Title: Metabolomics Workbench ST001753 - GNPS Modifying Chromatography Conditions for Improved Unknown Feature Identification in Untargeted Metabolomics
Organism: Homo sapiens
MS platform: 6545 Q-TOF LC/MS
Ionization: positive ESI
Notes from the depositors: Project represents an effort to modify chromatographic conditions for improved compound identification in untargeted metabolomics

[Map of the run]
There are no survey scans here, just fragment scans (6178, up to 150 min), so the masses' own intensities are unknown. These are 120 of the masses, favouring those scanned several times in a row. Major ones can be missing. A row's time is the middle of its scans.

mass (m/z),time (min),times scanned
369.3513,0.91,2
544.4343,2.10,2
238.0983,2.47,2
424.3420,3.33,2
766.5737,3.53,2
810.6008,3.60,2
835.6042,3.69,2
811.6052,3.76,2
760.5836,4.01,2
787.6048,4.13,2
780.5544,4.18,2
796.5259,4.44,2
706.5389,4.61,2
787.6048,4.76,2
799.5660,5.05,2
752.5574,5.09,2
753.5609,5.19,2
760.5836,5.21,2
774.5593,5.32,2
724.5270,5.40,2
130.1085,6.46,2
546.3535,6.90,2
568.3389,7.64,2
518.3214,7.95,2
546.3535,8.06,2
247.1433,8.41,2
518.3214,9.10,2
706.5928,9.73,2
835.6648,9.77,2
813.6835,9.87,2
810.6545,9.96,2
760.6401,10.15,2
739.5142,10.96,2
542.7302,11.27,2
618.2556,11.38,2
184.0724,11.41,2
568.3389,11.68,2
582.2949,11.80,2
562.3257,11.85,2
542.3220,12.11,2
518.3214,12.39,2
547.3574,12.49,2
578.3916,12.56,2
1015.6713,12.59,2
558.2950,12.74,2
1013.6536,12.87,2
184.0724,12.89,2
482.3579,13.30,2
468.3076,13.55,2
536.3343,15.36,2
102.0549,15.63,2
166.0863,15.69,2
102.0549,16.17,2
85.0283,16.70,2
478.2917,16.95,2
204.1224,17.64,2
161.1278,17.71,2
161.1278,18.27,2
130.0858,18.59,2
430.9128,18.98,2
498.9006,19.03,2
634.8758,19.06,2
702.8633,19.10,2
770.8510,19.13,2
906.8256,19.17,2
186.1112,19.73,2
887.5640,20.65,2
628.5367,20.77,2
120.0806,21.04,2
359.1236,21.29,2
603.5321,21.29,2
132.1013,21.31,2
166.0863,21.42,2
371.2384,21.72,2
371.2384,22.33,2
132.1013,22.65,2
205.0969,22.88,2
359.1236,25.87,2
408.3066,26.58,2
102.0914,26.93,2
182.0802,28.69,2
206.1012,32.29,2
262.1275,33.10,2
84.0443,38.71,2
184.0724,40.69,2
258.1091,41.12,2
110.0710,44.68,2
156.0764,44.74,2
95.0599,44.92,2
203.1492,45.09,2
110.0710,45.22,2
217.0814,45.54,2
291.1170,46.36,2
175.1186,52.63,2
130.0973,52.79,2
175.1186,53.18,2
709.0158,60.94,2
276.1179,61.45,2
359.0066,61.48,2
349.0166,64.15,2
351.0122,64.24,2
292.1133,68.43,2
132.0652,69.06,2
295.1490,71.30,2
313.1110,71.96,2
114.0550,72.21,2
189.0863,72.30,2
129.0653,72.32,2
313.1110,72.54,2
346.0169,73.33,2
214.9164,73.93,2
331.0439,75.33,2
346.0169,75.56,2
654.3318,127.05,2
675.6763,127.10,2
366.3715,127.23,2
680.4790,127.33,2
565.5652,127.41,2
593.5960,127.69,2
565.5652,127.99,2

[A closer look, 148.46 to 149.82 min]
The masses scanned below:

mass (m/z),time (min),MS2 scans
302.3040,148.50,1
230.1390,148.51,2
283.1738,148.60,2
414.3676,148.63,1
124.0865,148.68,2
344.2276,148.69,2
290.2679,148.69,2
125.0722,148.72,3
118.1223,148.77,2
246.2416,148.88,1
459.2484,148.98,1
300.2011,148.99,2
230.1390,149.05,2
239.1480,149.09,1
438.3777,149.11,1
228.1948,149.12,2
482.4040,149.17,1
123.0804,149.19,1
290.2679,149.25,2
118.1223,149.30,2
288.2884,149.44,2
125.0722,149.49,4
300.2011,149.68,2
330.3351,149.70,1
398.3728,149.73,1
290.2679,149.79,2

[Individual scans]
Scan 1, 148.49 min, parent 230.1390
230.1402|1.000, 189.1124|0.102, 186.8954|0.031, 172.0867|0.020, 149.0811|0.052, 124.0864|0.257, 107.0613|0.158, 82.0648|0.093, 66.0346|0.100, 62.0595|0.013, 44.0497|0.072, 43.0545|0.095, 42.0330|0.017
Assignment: Ion formula C12H16N5+; adduct and structure open. A better scan would help confirm this. (p = 0.92).
Peaks: 42.0330: C2H4N+; 43.0545: C3H7+; 44.0497: C2H6N+; 66.0346: C4H4N+; 82.0648: C5H8N+; 124.0864: C6H10N3+; 149.0811: C7H9N4+ (C5H7N lost); 172.0867: C10H10N3+ (C2H6N2 lost); 189.1124: C10H13N4+ (C2H3N lost); 230.1402: precursor

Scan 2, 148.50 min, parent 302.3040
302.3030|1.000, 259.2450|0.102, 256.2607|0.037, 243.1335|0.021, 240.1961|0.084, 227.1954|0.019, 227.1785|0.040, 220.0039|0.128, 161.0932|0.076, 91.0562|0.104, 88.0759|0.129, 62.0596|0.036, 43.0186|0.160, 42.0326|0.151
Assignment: Ion formula probably C18H40NO2+.

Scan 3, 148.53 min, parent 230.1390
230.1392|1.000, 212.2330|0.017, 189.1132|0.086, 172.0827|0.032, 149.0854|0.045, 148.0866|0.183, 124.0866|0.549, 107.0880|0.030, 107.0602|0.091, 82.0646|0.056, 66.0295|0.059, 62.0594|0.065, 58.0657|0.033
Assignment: Ion formula C12H16N5+; adduct and structure open. (p = 0.94).
Peaks: 58.0657: C3H8N+; 82.0646: C5H8N+; 107.0602: C6H7N2+; 124.0866: C6H10N3+; 148.0866: C8H10N3+ (C4H6N2 lost); 189.1132: C10H13N4+ (C2H3N lost); 230.1392: precursor

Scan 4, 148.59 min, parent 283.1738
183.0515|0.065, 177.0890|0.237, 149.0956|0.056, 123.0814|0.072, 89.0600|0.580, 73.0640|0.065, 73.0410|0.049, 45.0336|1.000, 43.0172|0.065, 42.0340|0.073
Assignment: [M+H]+ of C12H26O7: Hexaethylene glycol, OCCOCCOCCOCCOCCOCCO. (p = 0.93). Likely class: Organooxygen compounds.
Peaks: 43.0172: C2H3O+; 45.0336: C2H5O+; 73.0640: C4H9O+; 89.0600: C4H9O2+ from *CCOCCO; 149.0956: C10H13O+
Possible structures for C12H26O7 [M+H]+ (probability): Hexaethylene glycol, OCCOCCOCCOCCOCCOCCO: 0.93; other: 0.07

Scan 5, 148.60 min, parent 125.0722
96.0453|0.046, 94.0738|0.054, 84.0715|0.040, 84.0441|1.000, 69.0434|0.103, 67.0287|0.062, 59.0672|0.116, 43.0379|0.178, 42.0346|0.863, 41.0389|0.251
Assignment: Ion formula C6H9N2O+; adduct and structure open. (p = 0.91).
Peaks: 41.0389: C3H5+ (C3H4N2O lost); 42.0346: C2H4N+ (C4H5NO lost); 67.0287: C3H3N2+ (C3H6O lost); 84.0441: C4H6NO+ (C2H3N lost)

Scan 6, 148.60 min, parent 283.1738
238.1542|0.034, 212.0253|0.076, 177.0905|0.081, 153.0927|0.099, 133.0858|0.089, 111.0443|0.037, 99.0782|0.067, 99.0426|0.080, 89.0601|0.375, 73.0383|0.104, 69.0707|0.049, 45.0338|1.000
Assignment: [M+H]+ of C12H26O7: Hexaethylene glycol, OCCOCCOCCOCCOCCOCCO. (p = 0.93).
Peaks: 45.0338: C2H5O+; 69.0707: C5H9+; 89.0601: C4H9O2+ from *CCOCCO; 133.0858: C6H13O3+ from *CCOCCOCCO
Possible structures for C12H26O7 [M+H]+ (probability): Hexaethylene glycol, OCCOCCOCCOCCOCCOCCO: 0.93; other: 0.07

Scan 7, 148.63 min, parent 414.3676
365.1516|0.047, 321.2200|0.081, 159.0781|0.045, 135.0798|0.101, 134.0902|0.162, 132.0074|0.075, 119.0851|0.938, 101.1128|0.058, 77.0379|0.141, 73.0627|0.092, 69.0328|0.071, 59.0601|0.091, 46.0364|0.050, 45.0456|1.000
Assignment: Ranked ion formulas (unconfirmed): C23H48N3O3+ 0.43. Small ions: 119.0851 C9H11+, 77.0379 C6H5+, 59.0601 C2H7N2+.

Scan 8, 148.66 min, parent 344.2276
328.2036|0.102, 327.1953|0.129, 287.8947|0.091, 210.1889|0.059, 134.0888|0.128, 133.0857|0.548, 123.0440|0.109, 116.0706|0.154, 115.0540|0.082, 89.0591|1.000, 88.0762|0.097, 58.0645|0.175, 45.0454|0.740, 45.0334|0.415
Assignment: [M+NH4]+ of C14H30O8: heptaethylene glycol, OCCOCCOCCOCCOCCOCCOCCO. (p = 0.94).
Peaks: 45.0334: C2H5O+; 89.0591: C4H9O2+ from *CCOCCO; 115.0540: C9H7+; 123.0440: C7H7O2+; 133.0857: C6H13O3+ from *CCOCCOCCO
Possible structures for C14H30O8 [M+NH4]+ (probability): heptaethylene glycol, OCCOCCOCCOCCOCCOCCOCCO: 0.94; other: 0.06

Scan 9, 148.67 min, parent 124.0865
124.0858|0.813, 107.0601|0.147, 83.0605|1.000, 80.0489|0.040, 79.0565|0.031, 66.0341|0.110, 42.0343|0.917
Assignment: Ion formula C6H10N3+; adduct and structure open. (p = 1.00).
Peaks: 42.0343: C2H4N+ (C4H6N2 lost); 66.0341: C4H4N+ (C2H6N2 lost); 80.0489: C5H6N+ (CH4N2 lost); 83.0605: C4H7N2+ (C2H3N lost); 107.0601: C6H7N2+ (NH3 lost); 124.0858: precursor

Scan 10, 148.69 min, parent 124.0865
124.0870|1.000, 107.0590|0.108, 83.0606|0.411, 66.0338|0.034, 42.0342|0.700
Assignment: Ion formula C6H10N3+; adduct and structure open. (p = 1.00).
Peaks: 42.0342: C2H4N+ (C4H6N2 lost); 66.0338: C4H4N+ (C2H6N2 lost); 83.0606: C4H7N2+ (C2H3N lost); 124.0870: precursor

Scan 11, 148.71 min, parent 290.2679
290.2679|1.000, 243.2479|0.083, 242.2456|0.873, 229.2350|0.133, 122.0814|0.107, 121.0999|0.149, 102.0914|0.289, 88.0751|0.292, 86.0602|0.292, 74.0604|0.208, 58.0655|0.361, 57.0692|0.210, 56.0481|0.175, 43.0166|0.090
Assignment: Ion formula C16H36NO3+; adduct and structure open. A better scan would help confirm this. (p = 0.98).
Peaks: 57.0692: C4H9+; 58.0655: C3H8N+; 74.0604: C3H8NO+; 86.0602: C4H8NO+; 88.0751: C4H10NO+; 102.0914: C5H12NO+; 122.0814: C4H12NO3+; 290.2679: precursor

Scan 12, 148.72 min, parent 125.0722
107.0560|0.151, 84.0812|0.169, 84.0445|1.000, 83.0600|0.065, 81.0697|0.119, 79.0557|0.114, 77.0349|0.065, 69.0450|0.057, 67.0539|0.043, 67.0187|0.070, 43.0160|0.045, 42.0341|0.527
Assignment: Ion formula C6H9N2O+; adduct and structure open. (p = 0.92).
Peaks: 42.0341: C2H4N+ (C4H5NO lost); 67.0187: C4H3O+ (C2H6N2 lost); 67.0539: C5H7+ (CH2N2O lost); 69.0450: C3H5N2+ (C3H4O lost); 83.0600: C4H7N2+ (C2H2O lost); 84.0445: C4H6NO+ (C2H3N lost)

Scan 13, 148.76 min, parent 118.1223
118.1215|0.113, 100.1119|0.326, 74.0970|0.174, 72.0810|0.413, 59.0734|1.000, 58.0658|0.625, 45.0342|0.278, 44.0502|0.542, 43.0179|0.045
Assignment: [M+H]+ of C6H15NO, probably N,N-Diethylethanolamine, CCN(CC)CCO. (p = 0.80). Likely class: Organonitrogen compounds.
Peaks: 43.0179: C2H3O+; 44.0502: C2H6N+ (C4H10O lost); 45.0342: C2H5O+ (C4H11N lost); 58.0658: C3H8N+ (C3H8O lost); 72.0810: C4H10N+ (C2H6O lost); 74.0970: C4H12N+ (C2H4O lost); 100.1119: C6H14N+ (H2O lost); 118.1215: precursor
Possible structures for C6H15NO [M+H]+ (probability): N,N-Diethylethanolamine, CCN(CC)CCO: 0.80; other: 0.20

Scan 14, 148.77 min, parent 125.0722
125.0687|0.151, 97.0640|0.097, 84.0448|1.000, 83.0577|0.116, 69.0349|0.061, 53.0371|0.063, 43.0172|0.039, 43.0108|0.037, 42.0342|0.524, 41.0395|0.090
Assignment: Ion formula C6H9N2O+; adduct and structure open. (p = 0.91).
Peaks: 41.0395: C3H5+ (C3H4N2O lost); 42.0342: C2H4N+ (C4H5NO lost); 84.0448: C4H6NO+ (C2H3N lost)

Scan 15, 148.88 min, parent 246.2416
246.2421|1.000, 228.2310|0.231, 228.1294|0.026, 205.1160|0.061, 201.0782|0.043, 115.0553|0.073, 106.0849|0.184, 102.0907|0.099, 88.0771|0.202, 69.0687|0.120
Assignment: Ion formula probably C14H32NO2+. This spectrum alone may not be enough to confirm it.

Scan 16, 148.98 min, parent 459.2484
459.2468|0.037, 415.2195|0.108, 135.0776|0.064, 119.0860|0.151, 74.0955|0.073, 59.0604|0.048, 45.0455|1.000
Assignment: Ranked ion formulas (unconfirmed): C25H35N2O6+ 0.27. Small ions: 119.0860 C9H11+, 74.0955 C4H12N+.

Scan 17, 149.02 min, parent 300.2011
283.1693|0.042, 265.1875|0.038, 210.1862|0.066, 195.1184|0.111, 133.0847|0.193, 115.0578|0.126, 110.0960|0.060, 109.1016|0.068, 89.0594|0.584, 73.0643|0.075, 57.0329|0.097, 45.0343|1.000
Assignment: [M+NH4]+ of C12H26O7, probably Hexaethylene glycol, OCCOCCOCCOCCOCCOCCO. (p = 0.88).
Peaks: 45.0343: C2H5O+; 57.0329: C3H5O+; 73.0643: C4H9O+; 89.0594: C4H9O2+ from *CCOCCO; 109.1016: C8H13+; 133.0847: C6H13O3+ from *CCOCCOCCO
Possible structures for C12H26O7 [M+NH4]+ (probability): Hexaethylene glycol, OCCOCCOCCOCCOCCOCCO: 0.88; other: 0.12

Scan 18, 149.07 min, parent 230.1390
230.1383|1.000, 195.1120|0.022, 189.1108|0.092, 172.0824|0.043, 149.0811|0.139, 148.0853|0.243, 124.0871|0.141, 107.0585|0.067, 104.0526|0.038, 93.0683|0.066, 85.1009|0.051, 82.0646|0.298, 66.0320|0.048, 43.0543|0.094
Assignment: Ion formula probably C12H16N5+. This spectrum alone may not be enough to confirm it. (p = 0.79).
Peaks: 43.0543: C3H7+; 82.0646: C5H8N+; 85.1009: C6H13+; 124.0871: C6H10N3+; 149.0811: C7H9N4+ (C5H7N lost); 230.1383: precursor

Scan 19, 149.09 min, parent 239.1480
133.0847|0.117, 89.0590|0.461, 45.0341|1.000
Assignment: Tentatively pentaethylene glycol, OCCOCCOCCOCCOCCO (C10H22O6, [M+H]+). (p = 0.66).
Peaks: 45.0341: C2H5O+; 89.0590: C4H9O2+; 133.0847: C6H13O3+
Possible structures for C10H22O6 [M+H]+ (probability): pentaethylene glycol, OCCOCCOCCOCCOCCO: 0.66; other: 0.34

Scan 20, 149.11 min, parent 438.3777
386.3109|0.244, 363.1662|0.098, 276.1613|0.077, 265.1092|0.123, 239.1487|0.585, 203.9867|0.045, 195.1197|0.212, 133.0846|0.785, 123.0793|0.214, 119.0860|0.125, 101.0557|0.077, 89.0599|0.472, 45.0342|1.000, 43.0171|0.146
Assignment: [M+NH4]+ of C23H48O6; a weak lead is 2-[2-[2-[2-(2-tridecoxyethoxy)ethoxy]ethoxy]ethoxy]ethanol, CCCCCCCCCCCCCOCCOCCOCCOCCOCCO or something close to it. (p = 0.51).
Peaks: 43.0171: C2H3O+; 45.0342: C2H5O+; 119.0860: C9H11+; 123.0793: C8H11O+; 239.1487: C10H23O6+
Possible structures for C23H48O6 [M+NH4]+ (probability): 2-[2-[2-[2-(2-tridecoxyethoxy)ethoxy]ethoxy]ethoxy]ethanol, CCCCCCCCCCCCCOCCOCCOCCOCCOCCO: 0.18; CCCCCCCCCCCC(C)OCCOCCOCCOCCOCCO (in silico): 0.05; other: 0.77

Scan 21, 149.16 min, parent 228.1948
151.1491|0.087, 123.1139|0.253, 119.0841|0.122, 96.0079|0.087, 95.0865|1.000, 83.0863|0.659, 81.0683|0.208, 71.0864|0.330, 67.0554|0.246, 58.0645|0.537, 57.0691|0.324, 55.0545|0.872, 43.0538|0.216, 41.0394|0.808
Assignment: Ion formula probably C13H26NO2+. (p = 0.90).
Peaks: 41.0394: C3H5+; 43.0538: C3H7+; 55.0545: C4H7+; 57.0691: C4H9+; 58.0645: C3H8N+; 71.0864: C5H11+; 83.0863: C6H11+

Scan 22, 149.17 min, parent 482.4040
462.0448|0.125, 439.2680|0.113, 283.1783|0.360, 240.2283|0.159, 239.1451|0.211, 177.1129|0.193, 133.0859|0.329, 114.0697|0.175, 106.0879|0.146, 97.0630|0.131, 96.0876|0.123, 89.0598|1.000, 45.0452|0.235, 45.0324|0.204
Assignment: Ion formula probably C25H56NO7+. This spectrum alone may not be enough to confirm it.

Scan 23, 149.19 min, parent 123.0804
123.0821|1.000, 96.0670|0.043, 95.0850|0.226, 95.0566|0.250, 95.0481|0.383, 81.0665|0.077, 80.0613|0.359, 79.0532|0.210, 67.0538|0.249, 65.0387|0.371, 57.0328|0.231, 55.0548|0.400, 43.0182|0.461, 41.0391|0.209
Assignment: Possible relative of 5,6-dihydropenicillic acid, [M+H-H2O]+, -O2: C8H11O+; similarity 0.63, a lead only. Ranked ion formulas (unconfirmed): C8H11O+ 0.88. Top candidate: [M+H]+ of C8H10O. If C8H11O+: peaks explained: 95.0850 C7H11+, 95.0481 C6H7O+, 79.0532 C6H7+, 67.0538 C5H7+, 65.0387 C5H5+, 57.0328 C3H5O+, 55.0548 C4H7+, 43.0182 C2H3O+, 41.0391 C3H5+. Precursor loses CO to 95.0850, C2H4 to 95.0481.

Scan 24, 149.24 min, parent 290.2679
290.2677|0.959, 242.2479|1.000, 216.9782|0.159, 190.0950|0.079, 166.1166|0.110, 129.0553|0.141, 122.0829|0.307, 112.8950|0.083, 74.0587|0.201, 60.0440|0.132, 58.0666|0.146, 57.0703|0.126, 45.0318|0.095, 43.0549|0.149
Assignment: Ion formula probably C16H36NO3+. (p = 0.83).
Peaks: 43.0549: C3H7+; 57.0703: C4H9+; 60.0440: C2H6NO+; 242.2479: C15H32NO+ (CH4O2 lost); 290.2677: precursor

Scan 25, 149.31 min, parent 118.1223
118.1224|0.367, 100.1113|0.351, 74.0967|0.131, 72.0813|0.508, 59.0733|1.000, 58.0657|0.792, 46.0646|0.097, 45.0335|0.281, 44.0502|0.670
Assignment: [M+H]+ of C6H15NO, probably N,N-Diethylethanolamine, CCN(CC)CCO. (p = 0.80). Likely class: Organonitrogen compounds.
Peaks: 44.0502: C2H6N+ (C4H10O lost); 45.0335: C2H5O+ (C4H11N lost); 46.0646: C2H8N+ (C4H8O lost); 58.0657: C3H8N+ (C3H8O lost); 72.0813: C4H10N+ (C2H6O lost); 74.0967: C4H12N+ (C2H4O lost); 100.1113: C6H14N+ (H2O lost); 118.1224: precursor
Possible structures for C6H15NO [M+H]+ (probability): N,N-Diethylethanolamine, CCN(CC)CCO: 0.80; other: 0.20

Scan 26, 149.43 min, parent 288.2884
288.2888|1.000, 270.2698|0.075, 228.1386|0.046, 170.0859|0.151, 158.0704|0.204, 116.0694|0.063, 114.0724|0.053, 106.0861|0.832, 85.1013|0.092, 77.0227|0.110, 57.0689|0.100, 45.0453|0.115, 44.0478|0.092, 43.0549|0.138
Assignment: Ion formula C17H38NO2+; adduct and structure open. (p = 0.94).
Peaks: 43.0549: C3H7+; 57.0689: C4H9+; 85.1013: C6H13+; 106.0861: C4H12NO2+; 288.2888: precursor

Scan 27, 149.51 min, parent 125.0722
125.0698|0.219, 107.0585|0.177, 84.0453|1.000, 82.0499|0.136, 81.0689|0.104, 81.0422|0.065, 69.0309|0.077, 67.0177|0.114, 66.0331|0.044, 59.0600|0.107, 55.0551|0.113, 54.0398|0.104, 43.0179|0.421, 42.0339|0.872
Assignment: Small ions: 59.0600 C2H7N2+, 55.0551 C4H7+, 43.0179 C2H3O+, 42.0339 C2H4N+.

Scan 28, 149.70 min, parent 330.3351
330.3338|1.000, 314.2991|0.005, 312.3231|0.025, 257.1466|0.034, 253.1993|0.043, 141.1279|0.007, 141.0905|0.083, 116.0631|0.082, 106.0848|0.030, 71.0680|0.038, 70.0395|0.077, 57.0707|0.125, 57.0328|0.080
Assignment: Ion formula probably C20H44NO2+. This spectrum alone may not be enough to confirm it.

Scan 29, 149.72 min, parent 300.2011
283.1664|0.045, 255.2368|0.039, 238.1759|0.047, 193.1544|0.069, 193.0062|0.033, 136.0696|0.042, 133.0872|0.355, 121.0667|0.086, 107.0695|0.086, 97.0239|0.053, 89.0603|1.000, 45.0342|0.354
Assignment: [M+NH4]+ of C12H26O7, probably Hexaethylene glycol, OCCOCCOCCOCCOCCOCCO. (p = 0.88).
Peaks: 45.0342: C2H5O+; 89.0603: C4H9O2+ from *CCOCCO; 107.0695: C4H11O3+ from *OCCOCCO
Possible structures for C12H26O7 [M+NH4]+ (probability): Hexaethylene glycol, OCCOCCOCCOCCOCCOCCO: 0.88; other: 0.12

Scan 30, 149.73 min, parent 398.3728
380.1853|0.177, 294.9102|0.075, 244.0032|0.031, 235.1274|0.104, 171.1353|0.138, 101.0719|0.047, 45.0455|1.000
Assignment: Ranked ion formulas (unconfirmed): C23H48N3O2+ 0.24.

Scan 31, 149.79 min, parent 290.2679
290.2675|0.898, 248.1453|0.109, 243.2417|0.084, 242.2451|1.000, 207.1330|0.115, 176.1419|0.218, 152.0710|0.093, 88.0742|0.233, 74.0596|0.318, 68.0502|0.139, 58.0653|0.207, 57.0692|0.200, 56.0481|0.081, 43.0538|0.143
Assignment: Ion formula probably C16H36NO3+. A better scan would help confirm this.

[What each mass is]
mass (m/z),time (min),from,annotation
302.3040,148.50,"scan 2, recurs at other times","tentatively C18H40NO2+ (perhaps background, or a peak's tail)"
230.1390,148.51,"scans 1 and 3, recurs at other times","probably C12H16N5+ (perhaps background, or a peak's tail)"
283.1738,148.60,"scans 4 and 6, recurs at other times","Hexaethylene glycol, C12H26O7 [M+H]+, usually a lab contaminant (perhaps background, or a peak's tail)"
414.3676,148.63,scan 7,unassigned
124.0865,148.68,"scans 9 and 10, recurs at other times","C6H10N3+ (perhaps background, or a peak's tail)"
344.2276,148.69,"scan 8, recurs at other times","heptaethylene glycol, C14H30O8 [M+NH4]+, usually a lab contaminant (perhaps background, or a peak's tail)"
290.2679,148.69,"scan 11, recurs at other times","probably C16H36NO3+ (perhaps background, or a peak's tail)"
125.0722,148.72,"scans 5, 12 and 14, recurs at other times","C6H9N2O+ (perhaps background, or a peak's tail)"
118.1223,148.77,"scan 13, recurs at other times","likely N,N-Diethylethanolamine, C6H15NO [M+H]+, usually a lab contaminant (perhaps background, or a peak's tail)"
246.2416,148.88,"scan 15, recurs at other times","tentatively C14H32NO2+ (perhaps background, or a peak's tail)"
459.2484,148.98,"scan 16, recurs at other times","unassigned (perhaps background, or a peak's tail)"
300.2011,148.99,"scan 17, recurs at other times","likely Hexaethylene glycol, C12H26O7 [M+NH4]+, usually a lab contaminant (perhaps background, or a peak's tail)"
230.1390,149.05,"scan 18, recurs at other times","tentatively C12H16N5+ (perhaps background, or a peak's tail)"
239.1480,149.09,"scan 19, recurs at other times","tentatively pentaethylene glycol, C10H22O6 [M+H]+, usually a lab contaminant (perhaps background, or a peak's tail)"
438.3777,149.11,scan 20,"tentatively 2-[2-[2-[2-(2-tridecoxyethoxy)ethoxy]ethoxy]ethoxy]ethanol or an isomer, C23H48O6 [M+NH4]+, usually a lab contaminant"
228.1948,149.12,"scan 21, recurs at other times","tentatively C13H26NO2+ (perhaps background, or a peak's tail)"
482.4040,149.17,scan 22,tentatively C25H56NO7+
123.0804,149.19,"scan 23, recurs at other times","unassigned (perhaps background, or a peak's tail)"
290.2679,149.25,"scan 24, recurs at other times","tentatively C16H36NO3+ (perhaps background, or a peak's tail)"
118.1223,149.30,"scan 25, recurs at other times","likely N,N-Diethylethanolamine, C6H15NO [M+H]+, usually a lab contaminant (perhaps background, or a peak's tail)"
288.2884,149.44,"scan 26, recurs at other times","C17H38NO2+ (perhaps background, or a peak's tail)"
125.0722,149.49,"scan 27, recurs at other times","unassigned (perhaps background, or a peak's tail)"
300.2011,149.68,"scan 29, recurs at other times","likely Hexaethylene glycol, C12H26O7 [M+NH4]+, usually a lab contaminant (perhaps background, or a peak's tail)"
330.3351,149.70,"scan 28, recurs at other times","tentatively C20H44NO2+ (perhaps background, or a peak's tail)"
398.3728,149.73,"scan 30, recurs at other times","unassigned (perhaps background, or a peak's tail)"
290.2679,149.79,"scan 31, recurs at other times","tentatively C16H36NO3+ (perhaps background, or a peak's tail)"